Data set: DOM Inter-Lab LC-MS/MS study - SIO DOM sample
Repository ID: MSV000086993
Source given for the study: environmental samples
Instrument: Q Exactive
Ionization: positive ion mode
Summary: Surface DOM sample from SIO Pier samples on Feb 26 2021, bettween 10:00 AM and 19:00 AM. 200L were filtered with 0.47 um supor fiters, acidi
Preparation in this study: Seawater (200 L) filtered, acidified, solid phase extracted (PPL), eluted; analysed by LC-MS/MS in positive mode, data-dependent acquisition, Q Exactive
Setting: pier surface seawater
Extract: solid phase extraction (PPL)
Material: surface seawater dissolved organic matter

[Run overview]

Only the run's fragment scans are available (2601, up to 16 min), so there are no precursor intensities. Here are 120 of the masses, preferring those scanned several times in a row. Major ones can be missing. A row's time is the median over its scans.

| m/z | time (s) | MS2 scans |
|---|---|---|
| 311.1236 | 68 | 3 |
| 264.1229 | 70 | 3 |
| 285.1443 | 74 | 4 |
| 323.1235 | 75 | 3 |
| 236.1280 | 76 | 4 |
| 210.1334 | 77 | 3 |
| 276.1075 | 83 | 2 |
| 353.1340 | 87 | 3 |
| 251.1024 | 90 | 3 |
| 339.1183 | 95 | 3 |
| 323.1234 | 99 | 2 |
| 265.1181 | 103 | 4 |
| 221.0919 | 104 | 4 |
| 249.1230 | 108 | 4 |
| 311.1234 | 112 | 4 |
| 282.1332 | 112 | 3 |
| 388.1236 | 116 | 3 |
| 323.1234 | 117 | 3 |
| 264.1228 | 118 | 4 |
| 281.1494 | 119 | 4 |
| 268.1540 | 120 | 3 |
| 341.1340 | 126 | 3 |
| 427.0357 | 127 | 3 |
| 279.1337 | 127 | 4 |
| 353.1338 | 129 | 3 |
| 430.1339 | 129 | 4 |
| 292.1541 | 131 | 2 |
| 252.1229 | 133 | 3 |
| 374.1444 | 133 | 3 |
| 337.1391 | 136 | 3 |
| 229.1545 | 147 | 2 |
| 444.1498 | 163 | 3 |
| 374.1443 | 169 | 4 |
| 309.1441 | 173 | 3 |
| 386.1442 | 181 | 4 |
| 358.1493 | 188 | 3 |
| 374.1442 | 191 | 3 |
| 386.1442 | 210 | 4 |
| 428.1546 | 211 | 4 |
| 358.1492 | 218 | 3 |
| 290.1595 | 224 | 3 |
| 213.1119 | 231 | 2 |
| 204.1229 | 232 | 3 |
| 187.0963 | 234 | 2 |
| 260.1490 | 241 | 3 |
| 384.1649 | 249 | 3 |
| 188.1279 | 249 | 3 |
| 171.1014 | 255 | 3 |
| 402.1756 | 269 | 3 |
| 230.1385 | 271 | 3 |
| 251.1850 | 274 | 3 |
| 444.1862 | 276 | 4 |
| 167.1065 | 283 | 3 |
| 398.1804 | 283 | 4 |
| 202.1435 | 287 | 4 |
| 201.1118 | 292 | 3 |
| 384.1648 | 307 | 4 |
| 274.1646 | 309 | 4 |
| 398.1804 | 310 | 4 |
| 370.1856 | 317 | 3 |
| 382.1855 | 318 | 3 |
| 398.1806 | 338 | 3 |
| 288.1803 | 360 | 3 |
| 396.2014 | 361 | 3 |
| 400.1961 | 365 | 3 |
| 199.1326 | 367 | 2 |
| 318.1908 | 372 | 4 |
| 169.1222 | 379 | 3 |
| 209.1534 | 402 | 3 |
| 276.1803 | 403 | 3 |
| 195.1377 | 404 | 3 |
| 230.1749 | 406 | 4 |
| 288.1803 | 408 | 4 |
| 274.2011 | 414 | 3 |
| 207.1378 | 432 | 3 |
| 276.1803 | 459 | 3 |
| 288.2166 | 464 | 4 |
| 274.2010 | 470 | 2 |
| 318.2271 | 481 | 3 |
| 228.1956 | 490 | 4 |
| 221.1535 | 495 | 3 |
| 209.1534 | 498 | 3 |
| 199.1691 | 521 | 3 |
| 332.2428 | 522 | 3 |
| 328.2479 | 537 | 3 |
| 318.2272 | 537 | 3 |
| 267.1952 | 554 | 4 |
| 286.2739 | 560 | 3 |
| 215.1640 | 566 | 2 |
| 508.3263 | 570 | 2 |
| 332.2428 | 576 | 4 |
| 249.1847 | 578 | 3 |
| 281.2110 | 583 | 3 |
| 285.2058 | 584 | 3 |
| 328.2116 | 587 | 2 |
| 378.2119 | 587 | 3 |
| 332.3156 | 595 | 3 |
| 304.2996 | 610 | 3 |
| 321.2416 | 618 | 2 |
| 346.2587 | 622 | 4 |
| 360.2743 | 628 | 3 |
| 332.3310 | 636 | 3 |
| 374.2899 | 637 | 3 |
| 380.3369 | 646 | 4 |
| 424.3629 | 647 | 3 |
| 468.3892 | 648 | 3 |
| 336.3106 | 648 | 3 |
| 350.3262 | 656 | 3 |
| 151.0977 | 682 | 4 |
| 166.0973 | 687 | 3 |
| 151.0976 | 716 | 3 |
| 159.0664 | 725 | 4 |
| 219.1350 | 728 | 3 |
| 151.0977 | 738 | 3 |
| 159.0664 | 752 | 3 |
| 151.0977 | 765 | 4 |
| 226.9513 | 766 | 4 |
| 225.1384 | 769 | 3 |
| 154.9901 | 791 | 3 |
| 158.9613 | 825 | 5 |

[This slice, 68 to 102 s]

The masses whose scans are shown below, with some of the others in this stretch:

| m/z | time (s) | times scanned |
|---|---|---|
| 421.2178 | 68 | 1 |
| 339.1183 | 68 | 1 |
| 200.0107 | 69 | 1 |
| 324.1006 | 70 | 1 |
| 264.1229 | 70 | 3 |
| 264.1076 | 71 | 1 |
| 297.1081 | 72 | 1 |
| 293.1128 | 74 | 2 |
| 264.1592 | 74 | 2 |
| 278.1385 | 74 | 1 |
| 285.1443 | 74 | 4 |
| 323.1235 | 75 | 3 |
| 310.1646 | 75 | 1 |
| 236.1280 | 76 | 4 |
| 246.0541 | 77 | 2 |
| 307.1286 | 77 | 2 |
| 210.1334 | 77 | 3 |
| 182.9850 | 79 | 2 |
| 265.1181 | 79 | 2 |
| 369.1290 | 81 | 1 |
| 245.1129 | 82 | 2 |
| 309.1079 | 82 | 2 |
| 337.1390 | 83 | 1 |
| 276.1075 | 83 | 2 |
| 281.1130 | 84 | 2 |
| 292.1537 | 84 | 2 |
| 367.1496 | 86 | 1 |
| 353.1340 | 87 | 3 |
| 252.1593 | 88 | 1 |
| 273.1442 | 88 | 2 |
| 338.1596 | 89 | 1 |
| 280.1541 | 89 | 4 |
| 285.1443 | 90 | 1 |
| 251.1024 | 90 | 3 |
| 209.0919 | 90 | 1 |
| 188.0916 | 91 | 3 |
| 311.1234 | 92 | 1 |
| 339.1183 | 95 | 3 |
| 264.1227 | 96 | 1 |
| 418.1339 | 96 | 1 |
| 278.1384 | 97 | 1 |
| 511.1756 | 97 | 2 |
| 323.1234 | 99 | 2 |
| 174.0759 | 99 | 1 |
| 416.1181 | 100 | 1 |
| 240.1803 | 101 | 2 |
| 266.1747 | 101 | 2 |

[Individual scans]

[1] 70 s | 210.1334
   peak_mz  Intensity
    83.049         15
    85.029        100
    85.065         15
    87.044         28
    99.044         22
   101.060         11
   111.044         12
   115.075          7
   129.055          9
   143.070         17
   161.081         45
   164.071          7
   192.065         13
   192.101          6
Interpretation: C8H20NO5+; most likely C8H16O5 as [M+NH4]+. No structure assigned.
Fragment ions:
- 83.049: C5H7O+
- 85.029: C4H5O2+
- 85.065: C5H9O+
- 87.044: C4H7O2+
- 99.044: C5H7O2+
- 101.060: C5H9O2+
- 111.044: C6H7O2+
- 115.075: C6H11O2+
- 129.055: C6H9O3+
- 143.070: C7H11O3+
- 161.081: C7H13O4+

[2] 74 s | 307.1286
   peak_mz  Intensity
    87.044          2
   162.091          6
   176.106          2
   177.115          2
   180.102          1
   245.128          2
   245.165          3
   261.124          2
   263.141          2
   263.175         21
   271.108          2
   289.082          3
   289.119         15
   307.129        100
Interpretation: Best ion formula, uncertain: C15H19N2O5+.

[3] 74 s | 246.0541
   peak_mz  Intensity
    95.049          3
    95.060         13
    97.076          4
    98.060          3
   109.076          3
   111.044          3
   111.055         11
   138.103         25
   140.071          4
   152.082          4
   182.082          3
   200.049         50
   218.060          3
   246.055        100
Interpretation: Best ion formula, uncertain: C8H12N3O4S+.
Fragment ions:
- 95.049: C6H7O+
- 95.060: C5H7N2+
- 97.076: C5H9N2+
- 98.060: C5H8NO+
- 109.076: C6H9N2+
- 111.044: C6H7O2+
- 111.055: C5H7N2O+
- 138.103: C7H12N3+
- 140.071: C7H10NO2+
- 152.082: C7H10N3O+
- 200.049: C7H10N3O2S+
- 218.060: C7H12N3O3S+
- 246.055: precursor

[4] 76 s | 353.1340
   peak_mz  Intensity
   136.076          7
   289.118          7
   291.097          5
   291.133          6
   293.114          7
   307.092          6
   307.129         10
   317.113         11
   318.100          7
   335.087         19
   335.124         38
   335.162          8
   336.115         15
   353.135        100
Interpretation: Best ion formula, uncertain: C16H21N2O7+.
Fragment ions:
- 136.076: C8H10NO+
- 289.118: C15H17N2O4+
- 291.097: C14H15N2O5+
- 291.133: C15H19N2O4+
- 293.114: C14H17N2O5+
- 307.092: C14H15N2O6+
- 307.129: C15H19N2O5+
- 317.113: C16H17N2O5+
- 335.124: C16H19N2O6+
- 353.135: precursor

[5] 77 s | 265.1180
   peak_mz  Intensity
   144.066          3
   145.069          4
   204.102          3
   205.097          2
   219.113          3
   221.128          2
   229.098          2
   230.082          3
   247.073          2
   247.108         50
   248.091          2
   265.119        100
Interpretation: Ion formula C13H17N2O4+; adduct and structure open.
Fragment ions:
- 144.066: C6H10NO3+
- 204.102: C12H14NO2+
- 219.113: C12H15N2O2+
- 221.128: C12H17N2O2+
- 230.082: C13H12NO3+
- 247.108: C13H15N2O3+
- 265.119: precursor

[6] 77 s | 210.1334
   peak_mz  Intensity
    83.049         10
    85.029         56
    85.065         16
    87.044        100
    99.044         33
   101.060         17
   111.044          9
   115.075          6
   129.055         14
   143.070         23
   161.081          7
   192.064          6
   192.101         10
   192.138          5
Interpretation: C8H20NO5+; most likely C8H16O5 as [M+NH4]+. No structure assigned.
Fragment ions:
- 83.049: C5H7O+
- 85.029: C4H5O2+
- 85.065: C5H9O+
- 87.044: C4H7O2+
- 99.044: C5H7O2+
- 101.060: C5H9O2+
- 111.044: C6H7O2+
- 115.075: C6H11O2+
- 129.055: C6H9O3+
- 143.070: C7H11O3+
- 161.081: C7H13O4+

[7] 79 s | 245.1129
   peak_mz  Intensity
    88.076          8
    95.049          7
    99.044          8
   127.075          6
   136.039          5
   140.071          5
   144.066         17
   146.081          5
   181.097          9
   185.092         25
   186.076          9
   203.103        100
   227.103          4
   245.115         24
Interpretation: Ion formula C10H17N2O5+; adduct and structure open. Likely class: Carboxylic acids and derivatives.
Fragment ions:
- 88.076: C4H10NO+
- 95.049: C6H7O+
- 99.044: C5H7O2+
- 127.075: C7H11O2+
- 136.039: C7H6NO2+
- 140.071: C7H10NO2+
- 144.066: C6H10NO3+
- 146.081: C6H12NO3+
- 181.097: C9H13N2O2+
- 185.092: C8H13N2O3+
- 186.076: C8H12NO4+
- 203.103: C8H15N2O4+
- 227.103: C10H15N2O4+
- 245.115: precursor

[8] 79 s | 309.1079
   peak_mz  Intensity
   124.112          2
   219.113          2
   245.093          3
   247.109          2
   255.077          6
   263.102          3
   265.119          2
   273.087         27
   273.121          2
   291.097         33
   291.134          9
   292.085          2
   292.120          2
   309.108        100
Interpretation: Ion formula C14H17N2O6+; adduct and structure open.
Fragment ions:
- 124.112: C8H14N+
- 219.113: C12H15N2O2+
- 255.077: C14H11N2O3+
- 263.102: C13H15N2O4+
- 265.119: C13H17N2O4+
- 273.087: C14H13N2O4+
- 291.097: C14H15N2O5+
- 309.108: precursor

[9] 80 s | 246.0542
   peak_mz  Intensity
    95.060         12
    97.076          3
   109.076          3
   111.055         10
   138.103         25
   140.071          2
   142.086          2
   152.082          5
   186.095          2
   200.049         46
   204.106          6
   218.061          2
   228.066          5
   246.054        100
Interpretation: Best ion formula, uncertain: C8H12N3O4S+.
Fragment ions:
- 95.060: C5H7N2+
- 97.076: C5H9N2+
- 109.076: C6H9N2+
- 111.055: C5H7N2O+
- 138.103: C7H12N3+
- 140.071: C7H10NO2+
- 142.086: C7H12NO2+
- 152.082: C7H10N3O+
- 200.049: C7H10N3O2S+
- 246.054: precursor

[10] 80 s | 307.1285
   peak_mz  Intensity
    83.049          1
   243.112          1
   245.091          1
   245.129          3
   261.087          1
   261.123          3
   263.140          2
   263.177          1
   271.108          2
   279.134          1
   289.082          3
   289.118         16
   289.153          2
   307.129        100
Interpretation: Ion formula C15H19N2O5+; adduct and structure open.
Fragment ions:
- 83.049: C5H7O+
- 243.112: C14H15N2O2+
- 245.091: C13H13N2O3+
- 245.129: C14H17N2O2+
- 261.087: C13H13N2O4+
- 261.123: C14H17N2O3+
- 263.140: C14H19N2O3+
- 271.108: C15H15N2O3+
- 279.134: C14H19N2O4+
- 289.118: C15H17N2O4+
- 307.129: precursor

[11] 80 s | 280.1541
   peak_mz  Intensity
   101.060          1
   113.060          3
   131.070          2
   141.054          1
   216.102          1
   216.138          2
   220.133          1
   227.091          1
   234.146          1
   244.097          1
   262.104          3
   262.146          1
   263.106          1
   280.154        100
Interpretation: Ion formula C15H22NO4+; adduct and structure open.
Fragment ions:
- 101.060: C5H9O2+
- 113.060: C6H9O2+
- 131.070: C6H11O3+
- 141.054: C7H9O3+
- 216.102: C13H14NO2+
- 216.138: C14H18NO+
- 220.133: C13H18NO2+
- 280.154: precursor

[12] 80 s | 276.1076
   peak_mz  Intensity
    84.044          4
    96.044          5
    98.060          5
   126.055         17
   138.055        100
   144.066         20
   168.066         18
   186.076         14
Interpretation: Ion formula C11H18NO7+; adduct and structure open.
Fragment ions:
- 96.044: C5H6NO+
- 98.060: C5H8NO+
- 126.055: C6H8NO2+
- 138.055: C7H8NO2+
- 144.066: C6H10NO3+
- 168.066: C8H10NO3+
- 186.076: C8H12NO4+

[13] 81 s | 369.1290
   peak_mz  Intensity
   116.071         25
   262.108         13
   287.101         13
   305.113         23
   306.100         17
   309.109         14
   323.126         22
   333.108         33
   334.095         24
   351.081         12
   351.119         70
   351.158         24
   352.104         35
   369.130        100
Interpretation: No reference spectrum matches. No confident formula. Precursor loses H2O to 351.119, 2 H2O to 333.108, C2H4O2 to 309.109, CH2O2 + H2O to 305.113. Low-mass fragments fit 116.071 C5H10NO2+.

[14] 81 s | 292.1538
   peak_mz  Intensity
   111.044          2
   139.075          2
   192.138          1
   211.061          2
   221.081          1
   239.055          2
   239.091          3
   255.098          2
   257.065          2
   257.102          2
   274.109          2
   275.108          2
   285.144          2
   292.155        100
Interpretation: Best ion formula, uncertain: C16H22NO4+.
Fragment ions:
- 111.044: C6H7O2+
- 139.075: C8H11O2+
- 192.138: C12H18NO+
- 221.081: C12H13O4+
- 292.155: precursor

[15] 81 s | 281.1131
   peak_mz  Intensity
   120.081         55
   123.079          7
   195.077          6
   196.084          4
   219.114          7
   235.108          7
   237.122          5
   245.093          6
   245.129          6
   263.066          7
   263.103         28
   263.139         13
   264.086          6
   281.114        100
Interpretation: C13H17N2O5+; most likely C13H16N2O5 as [M+H]+. No structure assigned.
Fragment ions:
- 120.081: C8H10N+
- 195.077: C9H11N2O3+
- 219.114: C12H15N2O2+
- 235.108: C12H15N2O3+
- 245.093: C13H13N2O3+
- 263.103: C13H15N2O4+
- 264.086: C13H14NO5+
- 281.114: precursor

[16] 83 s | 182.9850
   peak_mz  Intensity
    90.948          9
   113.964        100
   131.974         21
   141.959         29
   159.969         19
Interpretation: Reads as inorganic or metal-containing ion.

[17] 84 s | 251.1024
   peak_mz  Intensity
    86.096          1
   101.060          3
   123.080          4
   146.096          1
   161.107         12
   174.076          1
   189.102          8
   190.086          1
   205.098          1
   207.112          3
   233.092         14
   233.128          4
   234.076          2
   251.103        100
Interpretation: Ion formula C12H15N2O4+; adduct and structure open.
Fragment ions:
- 101.060: C5H9O2+
- 146.096: C10H12N+
- 161.107: C10H13N2+
- 174.076: C7H12NO4+
- 189.102: C11H13N2O+
- 190.086: C11H12NO2+
- 205.098: C11H13N2O2+
- 207.112: C11H15N2O2+
- 233.092: C12H13N2O3+
- 234.076: C12H12NO4+
- 251.103: precursor

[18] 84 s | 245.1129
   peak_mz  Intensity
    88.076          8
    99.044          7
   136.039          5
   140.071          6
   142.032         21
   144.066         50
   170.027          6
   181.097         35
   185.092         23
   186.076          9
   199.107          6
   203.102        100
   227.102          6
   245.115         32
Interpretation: Ion formula C10H17N2O5+; adduct and structure open. Likely class: Carboxylic acids and derivatives.
Fragment ions:
- 88.076: C4H10NO+
- 99.044: C5H7O2+
- 136.039: C7H6NO2+
- 140.071: C7H10NO2+
- 144.066: C6H10NO3+
- 181.097: C9H13N2O2+
- 185.092: C8H13N2O3+
- 186.076: C8H12NO4+
- 199.107: C9H15N2O3+
- 203.102: C8H15N2O4+
- 227.102: C10H15N2O4+
- 245.115: precursor

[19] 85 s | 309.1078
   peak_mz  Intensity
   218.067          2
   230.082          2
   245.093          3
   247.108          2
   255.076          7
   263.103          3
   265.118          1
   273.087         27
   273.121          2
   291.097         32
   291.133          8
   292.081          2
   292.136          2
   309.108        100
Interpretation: C14H17N2O6+; most likely C14H16N2O6 as [M+H]+. No structure assigned.
Fragment ions:
- 230.082: C13H12NO3+
- 245.093: C13H13N2O3+
- 247.108: C13H15N2O3+
- 255.076: C14H11N2O3+
- 263.103: C13H15N2O4+
- 265.118: C13H17N2O4+
- 273.087: C14H13N2O4+
- 291.097: C14H15N2O5+
- 292.081: C14H14NO6+
- 309.108: precursor

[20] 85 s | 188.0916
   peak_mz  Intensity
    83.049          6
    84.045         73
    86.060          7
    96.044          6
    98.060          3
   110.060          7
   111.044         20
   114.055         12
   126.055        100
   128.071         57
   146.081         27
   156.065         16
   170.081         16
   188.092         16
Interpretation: Ion formula C8H14NO4+; adduct and structure open.
Fragment ions:
- 83.049: C5H7O+
- 84.045: C4H6NO+
- 86.060: C4H8NO+
- 96.044: C5H6NO+
- 110.060: C6H8NO+
- 111.044: C6H7O2+
- 114.055: C5H8NO2+
- 126.055: C6H8NO2+
- 128.071: C6H10NO2+
- 146.081: C6H12NO3+
- 156.065: C7H10NO3+
- 170.081: C8H12NO3+
- 188.092: precursor

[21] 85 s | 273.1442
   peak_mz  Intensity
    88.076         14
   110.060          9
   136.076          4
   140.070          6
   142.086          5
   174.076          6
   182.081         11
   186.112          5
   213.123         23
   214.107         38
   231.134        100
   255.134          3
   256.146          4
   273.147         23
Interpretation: Ion formula C12H21N2O5+; adduct and structure open.
Fragment ions:
- 88.076: C4H10NO+
- 110.060: C6H8NO+
- 140.070: C7H10NO2+
- 142.086: C7H12NO2+
- 174.076: C7H12NO4+
- 182.081: C9H12NO3+
- 186.112: C9H16NO3+
- 213.123: C10H17N2O3+
- 214.107: C10H16NO4+
- 231.134: C10H19N2O4+
- 273.147: precursor

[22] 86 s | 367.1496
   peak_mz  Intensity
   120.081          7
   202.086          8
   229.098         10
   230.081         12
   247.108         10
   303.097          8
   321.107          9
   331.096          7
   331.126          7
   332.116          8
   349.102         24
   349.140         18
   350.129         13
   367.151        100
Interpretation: C17H23N2O7+; most likely C17H22N2O7 as [M+H]+. No structure assigned.
Fragment ions:
- 120.081: C8H10N+
- 202.086: C12H12NO2+
- 230.081: C13H12NO3+
- 247.108: C13H15N2O3+
- 303.097: C15H15N2O5+
- 349.140: C17H21N2O6+
- 367.151: precursor

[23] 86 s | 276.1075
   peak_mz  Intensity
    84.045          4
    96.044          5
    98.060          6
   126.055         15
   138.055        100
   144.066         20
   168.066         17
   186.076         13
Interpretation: Ion formula C11H18NO7+; adduct and structure open. Likely class: Organooxygen compounds.
Fragment ions:
- 96.044: C5H6NO+
- 98.060: C5H8NO+
- 126.055: C6H8NO2+
- 138.055: C7H8NO2+
- 144.066: C6H10NO3+
- 168.066: C8H10NO3+
- 186.076: C8H12NO4+

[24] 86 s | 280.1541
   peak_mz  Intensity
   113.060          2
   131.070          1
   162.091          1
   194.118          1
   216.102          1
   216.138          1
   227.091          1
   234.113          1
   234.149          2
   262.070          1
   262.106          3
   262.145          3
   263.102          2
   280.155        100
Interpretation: Ion formula C15H22NO4+; adduct and structure open.
Fragment ions:
- 113.060: C6H9O2+
- 131.070: C6H11O3+
- 162.091: C10H12NO+
- 194.118: C11H16NO2+
- 216.102: C13H14NO2+
- 216.138: C14H18NO+
- 234.113: C13H16NO3+
- 234.149: C14H20NO2+
- 262.145: C15H20NO3+
- 280.155: precursor

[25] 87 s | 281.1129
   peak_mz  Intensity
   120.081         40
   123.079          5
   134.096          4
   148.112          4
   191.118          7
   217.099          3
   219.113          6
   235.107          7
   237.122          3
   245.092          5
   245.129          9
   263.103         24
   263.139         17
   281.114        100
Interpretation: C13H17N2O5+; most likely C13H16N2O5 as [M+H]+. No structure assigned.
Fragment ions:
- 120.081: C8H10N+
- 134.096: C9H12N+
- 148.112: C10H14N+
- 191.118: C11H15N2O+
- 219.113: C12H15N2O2+
- 235.107: C12H15N2O3+
- 237.122: C12H17N2O3+
- 245.092: C13H13N2O3+
- 263.103: C13H15N2O4+
- 281.114: precursor

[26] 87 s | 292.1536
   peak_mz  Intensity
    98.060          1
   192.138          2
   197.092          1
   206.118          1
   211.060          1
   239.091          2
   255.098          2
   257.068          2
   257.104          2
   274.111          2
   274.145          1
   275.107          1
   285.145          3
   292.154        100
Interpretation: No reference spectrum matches. No confident formula. Low-mass fragments fit 98.060 C5H8NO+.

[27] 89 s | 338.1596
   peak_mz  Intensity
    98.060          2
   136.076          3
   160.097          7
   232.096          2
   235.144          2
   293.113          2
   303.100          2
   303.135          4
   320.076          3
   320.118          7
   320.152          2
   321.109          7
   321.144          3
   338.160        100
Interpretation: C17H24NO6+; most likely C17H23NO6 as [M+H]+. No structure assigned.

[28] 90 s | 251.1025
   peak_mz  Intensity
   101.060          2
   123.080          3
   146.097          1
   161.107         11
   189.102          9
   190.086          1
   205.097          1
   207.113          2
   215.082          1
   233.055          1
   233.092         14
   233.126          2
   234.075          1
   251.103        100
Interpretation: Ion formula C12H15N2O4+; adduct and structure open.
Fragment ions:
- 101.060: C5H9O2+
- 146.097: C10H12N+
- 161.107: C10H13N2+
- 189.102: C11H13N2O+
- 190.086: C11H12NO2+
- 205.097: C11H13N2O2+
- 207.113: C11H15N2O2+
- 215.082: C12H11N2O2+
- 233.092: C12H13N2O3+
- 234.075: C12H12NO4+
- 251.103: precursor

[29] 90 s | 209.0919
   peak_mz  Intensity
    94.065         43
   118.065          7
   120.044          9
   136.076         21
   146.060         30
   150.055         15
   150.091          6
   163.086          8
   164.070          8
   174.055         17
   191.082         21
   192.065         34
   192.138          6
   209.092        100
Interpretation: C10H12N2O3, [M+H]+: Kynurenine or an isomer (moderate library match). Nc1ccccc1C(=O)CC(N)C(=O)O.
Fragment ions:
- 94.065: C6H8N+
- 118.065: C8H8N+
- 120.044: C7H6NO+
- 136.076: C8H10NO+
- 146.060: C9H8NO+
- 150.055: C8H8NO2+
- 163.086: C9H11N2O+
- 164.070: C9H10NO2+
- 174.055: C10H8NO2+
- 192.065: C10H10NO3+
- 209.092: precursor

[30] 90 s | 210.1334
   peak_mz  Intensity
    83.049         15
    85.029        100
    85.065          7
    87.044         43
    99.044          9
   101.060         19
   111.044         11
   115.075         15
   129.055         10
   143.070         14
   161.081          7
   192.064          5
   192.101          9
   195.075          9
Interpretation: C8H20NO5+; most likely C8H16O5 as [M+NH4]+. No structure assigned.
Fragment ions:
- 83.049: C5H7O+
- 85.029: C4H5O2+
- 85.065: C5H9O+
- 87.044: C4H7O2+
- 99.044: C5H7O2+
- 101.060: C5H9O2+
- 111.044: C6H7O2+
- 115.075: C6H11O2+
- 129.055: C6H9O3+
- 143.070: C7H11O3+
- 161.081: C7H13O4+

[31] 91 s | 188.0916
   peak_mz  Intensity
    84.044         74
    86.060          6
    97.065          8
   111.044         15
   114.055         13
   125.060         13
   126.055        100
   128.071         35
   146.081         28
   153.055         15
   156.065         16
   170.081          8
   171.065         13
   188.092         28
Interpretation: Ion formula C8H14NO4+; adduct and structure open. Likely class: Organooxygen compounds.
Fragment ions:
- 84.044: C4H6NO+
- 86.060: C4H8NO+
- 97.065: C6H9O+
- 111.044: C6H7O2+
- 114.055: C5H8NO2+
- 125.060: C7H9O2+
- 126.055: C6H8NO2+
- 128.071: C6H10NO2+
- 146.081: C6H12NO3+
- 153.055: C8H9O3+
- 156.065: C7H10NO3+
- 170.081: C8H12NO3+
- 171.065: C8H11O4+
- 188.092: precursor

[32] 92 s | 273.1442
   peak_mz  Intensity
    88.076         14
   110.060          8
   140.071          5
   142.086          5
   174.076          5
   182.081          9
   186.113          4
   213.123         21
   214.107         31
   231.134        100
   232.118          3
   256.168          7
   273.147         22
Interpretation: Ion formula C12H21N2O5+; adduct and structure open.
Fragment ions:
- 88.076: C4H10NO+
- 110.060: C6H8NO+
- 140.071: C7H10NO2+
- 142.086: C7H12NO2+
- 174.076: C7H12NO4+
- 182.081: C9H12NO3+
- 186.113: C9H16NO3+
- 213.123: C10H17N2O3+
- 214.107: C10H16NO4+
- 231.134: C10H19N2O4+
- 273.147: precursor

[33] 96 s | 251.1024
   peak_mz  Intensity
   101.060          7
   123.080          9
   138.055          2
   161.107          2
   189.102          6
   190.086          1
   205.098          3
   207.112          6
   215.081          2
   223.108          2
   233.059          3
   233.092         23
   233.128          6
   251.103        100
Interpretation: Ion formula C12H15N2O4+; adduct and structure open.
Fragment ions:
- 101.060: C5H9O2+
- 138.055: C7H8NO2+
- 161.107: C10H13N2+
- 189.102: C11H13N2O+
- 190.086: C11H12NO2+
- 207.112: C11H15N2O2+
- 215.081: C12H11N2O2+
- 223.108: C11H15N2O3+
- 233.092: C12H13N2O3+
- 251.103: precursor

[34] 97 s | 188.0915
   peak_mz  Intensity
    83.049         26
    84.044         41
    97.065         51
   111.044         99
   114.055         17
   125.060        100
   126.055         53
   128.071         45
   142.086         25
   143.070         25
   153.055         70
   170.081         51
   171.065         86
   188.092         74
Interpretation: Ion formula C8H14NO4+; adduct and structure open.
Fragment ions:
- 83.049: C5H7O+
- 84.044: C4H6NO+
- 97.065: C6H9O+
- 111.044: C6H7O2+
- 114.055: C5H8NO2+
- 125.060: C7H9O2+
- 126.055: C6H8NO2+
- 128.071: C6H10NO2+
- 142.086: C7H12NO2+
- 143.070: C7H11O3+
- 153.055: C8H9O3+
- 170.081: C8H12NO3+
- 171.065: C8H11O4+
- 188.092: precursor

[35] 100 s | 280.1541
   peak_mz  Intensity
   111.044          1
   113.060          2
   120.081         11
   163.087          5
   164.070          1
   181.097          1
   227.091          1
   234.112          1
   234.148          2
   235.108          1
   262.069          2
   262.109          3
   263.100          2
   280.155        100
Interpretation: Ion formula C15H22NO4+; adduct and structure open.
Fragment ions:
- 111.044: C6H7O2+
- 113.060: C6H9O2+
- 120.081: C8H10N+
- 164.070: C9H10NO2+
- 234.112: C13H16NO3+
- 234.148: C14H20NO2+
- 280.155: precursor

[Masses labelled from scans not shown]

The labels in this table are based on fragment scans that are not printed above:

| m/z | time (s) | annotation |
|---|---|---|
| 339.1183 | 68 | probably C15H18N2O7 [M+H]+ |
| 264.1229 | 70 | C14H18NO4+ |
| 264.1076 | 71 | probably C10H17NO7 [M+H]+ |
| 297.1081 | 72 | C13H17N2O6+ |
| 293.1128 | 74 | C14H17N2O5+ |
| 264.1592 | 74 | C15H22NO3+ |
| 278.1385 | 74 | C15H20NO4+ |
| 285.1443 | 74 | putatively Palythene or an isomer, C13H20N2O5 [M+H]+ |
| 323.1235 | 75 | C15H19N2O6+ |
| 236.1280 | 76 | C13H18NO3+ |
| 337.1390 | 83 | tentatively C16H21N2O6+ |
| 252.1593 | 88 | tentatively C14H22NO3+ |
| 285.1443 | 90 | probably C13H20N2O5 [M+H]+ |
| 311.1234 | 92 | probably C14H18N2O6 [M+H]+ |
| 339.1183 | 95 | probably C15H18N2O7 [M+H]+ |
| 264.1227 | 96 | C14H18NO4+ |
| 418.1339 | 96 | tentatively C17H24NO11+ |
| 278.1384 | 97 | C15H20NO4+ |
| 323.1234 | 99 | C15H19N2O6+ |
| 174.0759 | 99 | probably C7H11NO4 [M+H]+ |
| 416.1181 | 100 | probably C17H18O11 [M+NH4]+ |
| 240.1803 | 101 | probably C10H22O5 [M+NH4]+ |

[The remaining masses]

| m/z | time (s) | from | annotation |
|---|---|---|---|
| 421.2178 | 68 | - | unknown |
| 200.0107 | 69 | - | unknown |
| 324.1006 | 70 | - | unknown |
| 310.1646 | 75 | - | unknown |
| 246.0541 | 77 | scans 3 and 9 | tentatively C8H12N3O4S+ |
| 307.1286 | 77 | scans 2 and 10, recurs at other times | tentatively C15H19N2O5+ (perhaps background, or a peak's tail) |
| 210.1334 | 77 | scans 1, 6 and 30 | probably C8H16O5 [M+NH4]+ |
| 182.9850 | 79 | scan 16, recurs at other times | probably an inorganic or metal-containing ion (perhaps background, or a peak's tail) |
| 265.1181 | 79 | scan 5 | C13H17N2O4+ |
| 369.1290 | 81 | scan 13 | unknown |
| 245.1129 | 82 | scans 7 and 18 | C10H17N2O5+ |
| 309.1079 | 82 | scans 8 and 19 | probably C14H16N2O6 [M+H]+ |
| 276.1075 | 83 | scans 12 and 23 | C11H18NO7+ |
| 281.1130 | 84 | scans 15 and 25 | probably C13H16N2O5 [M+H]+ |
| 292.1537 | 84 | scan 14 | tentatively C16H22NO4+ |
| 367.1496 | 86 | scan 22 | probably C17H22N2O7 [M+H]+ |
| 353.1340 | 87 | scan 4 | tentatively C16H21N2O7+ |
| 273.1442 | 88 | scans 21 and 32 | C12H21N2O5+ |
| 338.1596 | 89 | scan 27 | probably C17H23NO6 [M+H]+ |
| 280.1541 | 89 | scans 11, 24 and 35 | C15H22NO4+ |
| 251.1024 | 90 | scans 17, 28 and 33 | C12H15N2O4+ |
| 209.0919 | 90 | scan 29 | tentatively Kynurenine or an isomer, C10H12N2O3 [M+H]+ |
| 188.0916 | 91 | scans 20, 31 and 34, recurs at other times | C8H14NO4+ (perhaps background, or a peak's tail) |
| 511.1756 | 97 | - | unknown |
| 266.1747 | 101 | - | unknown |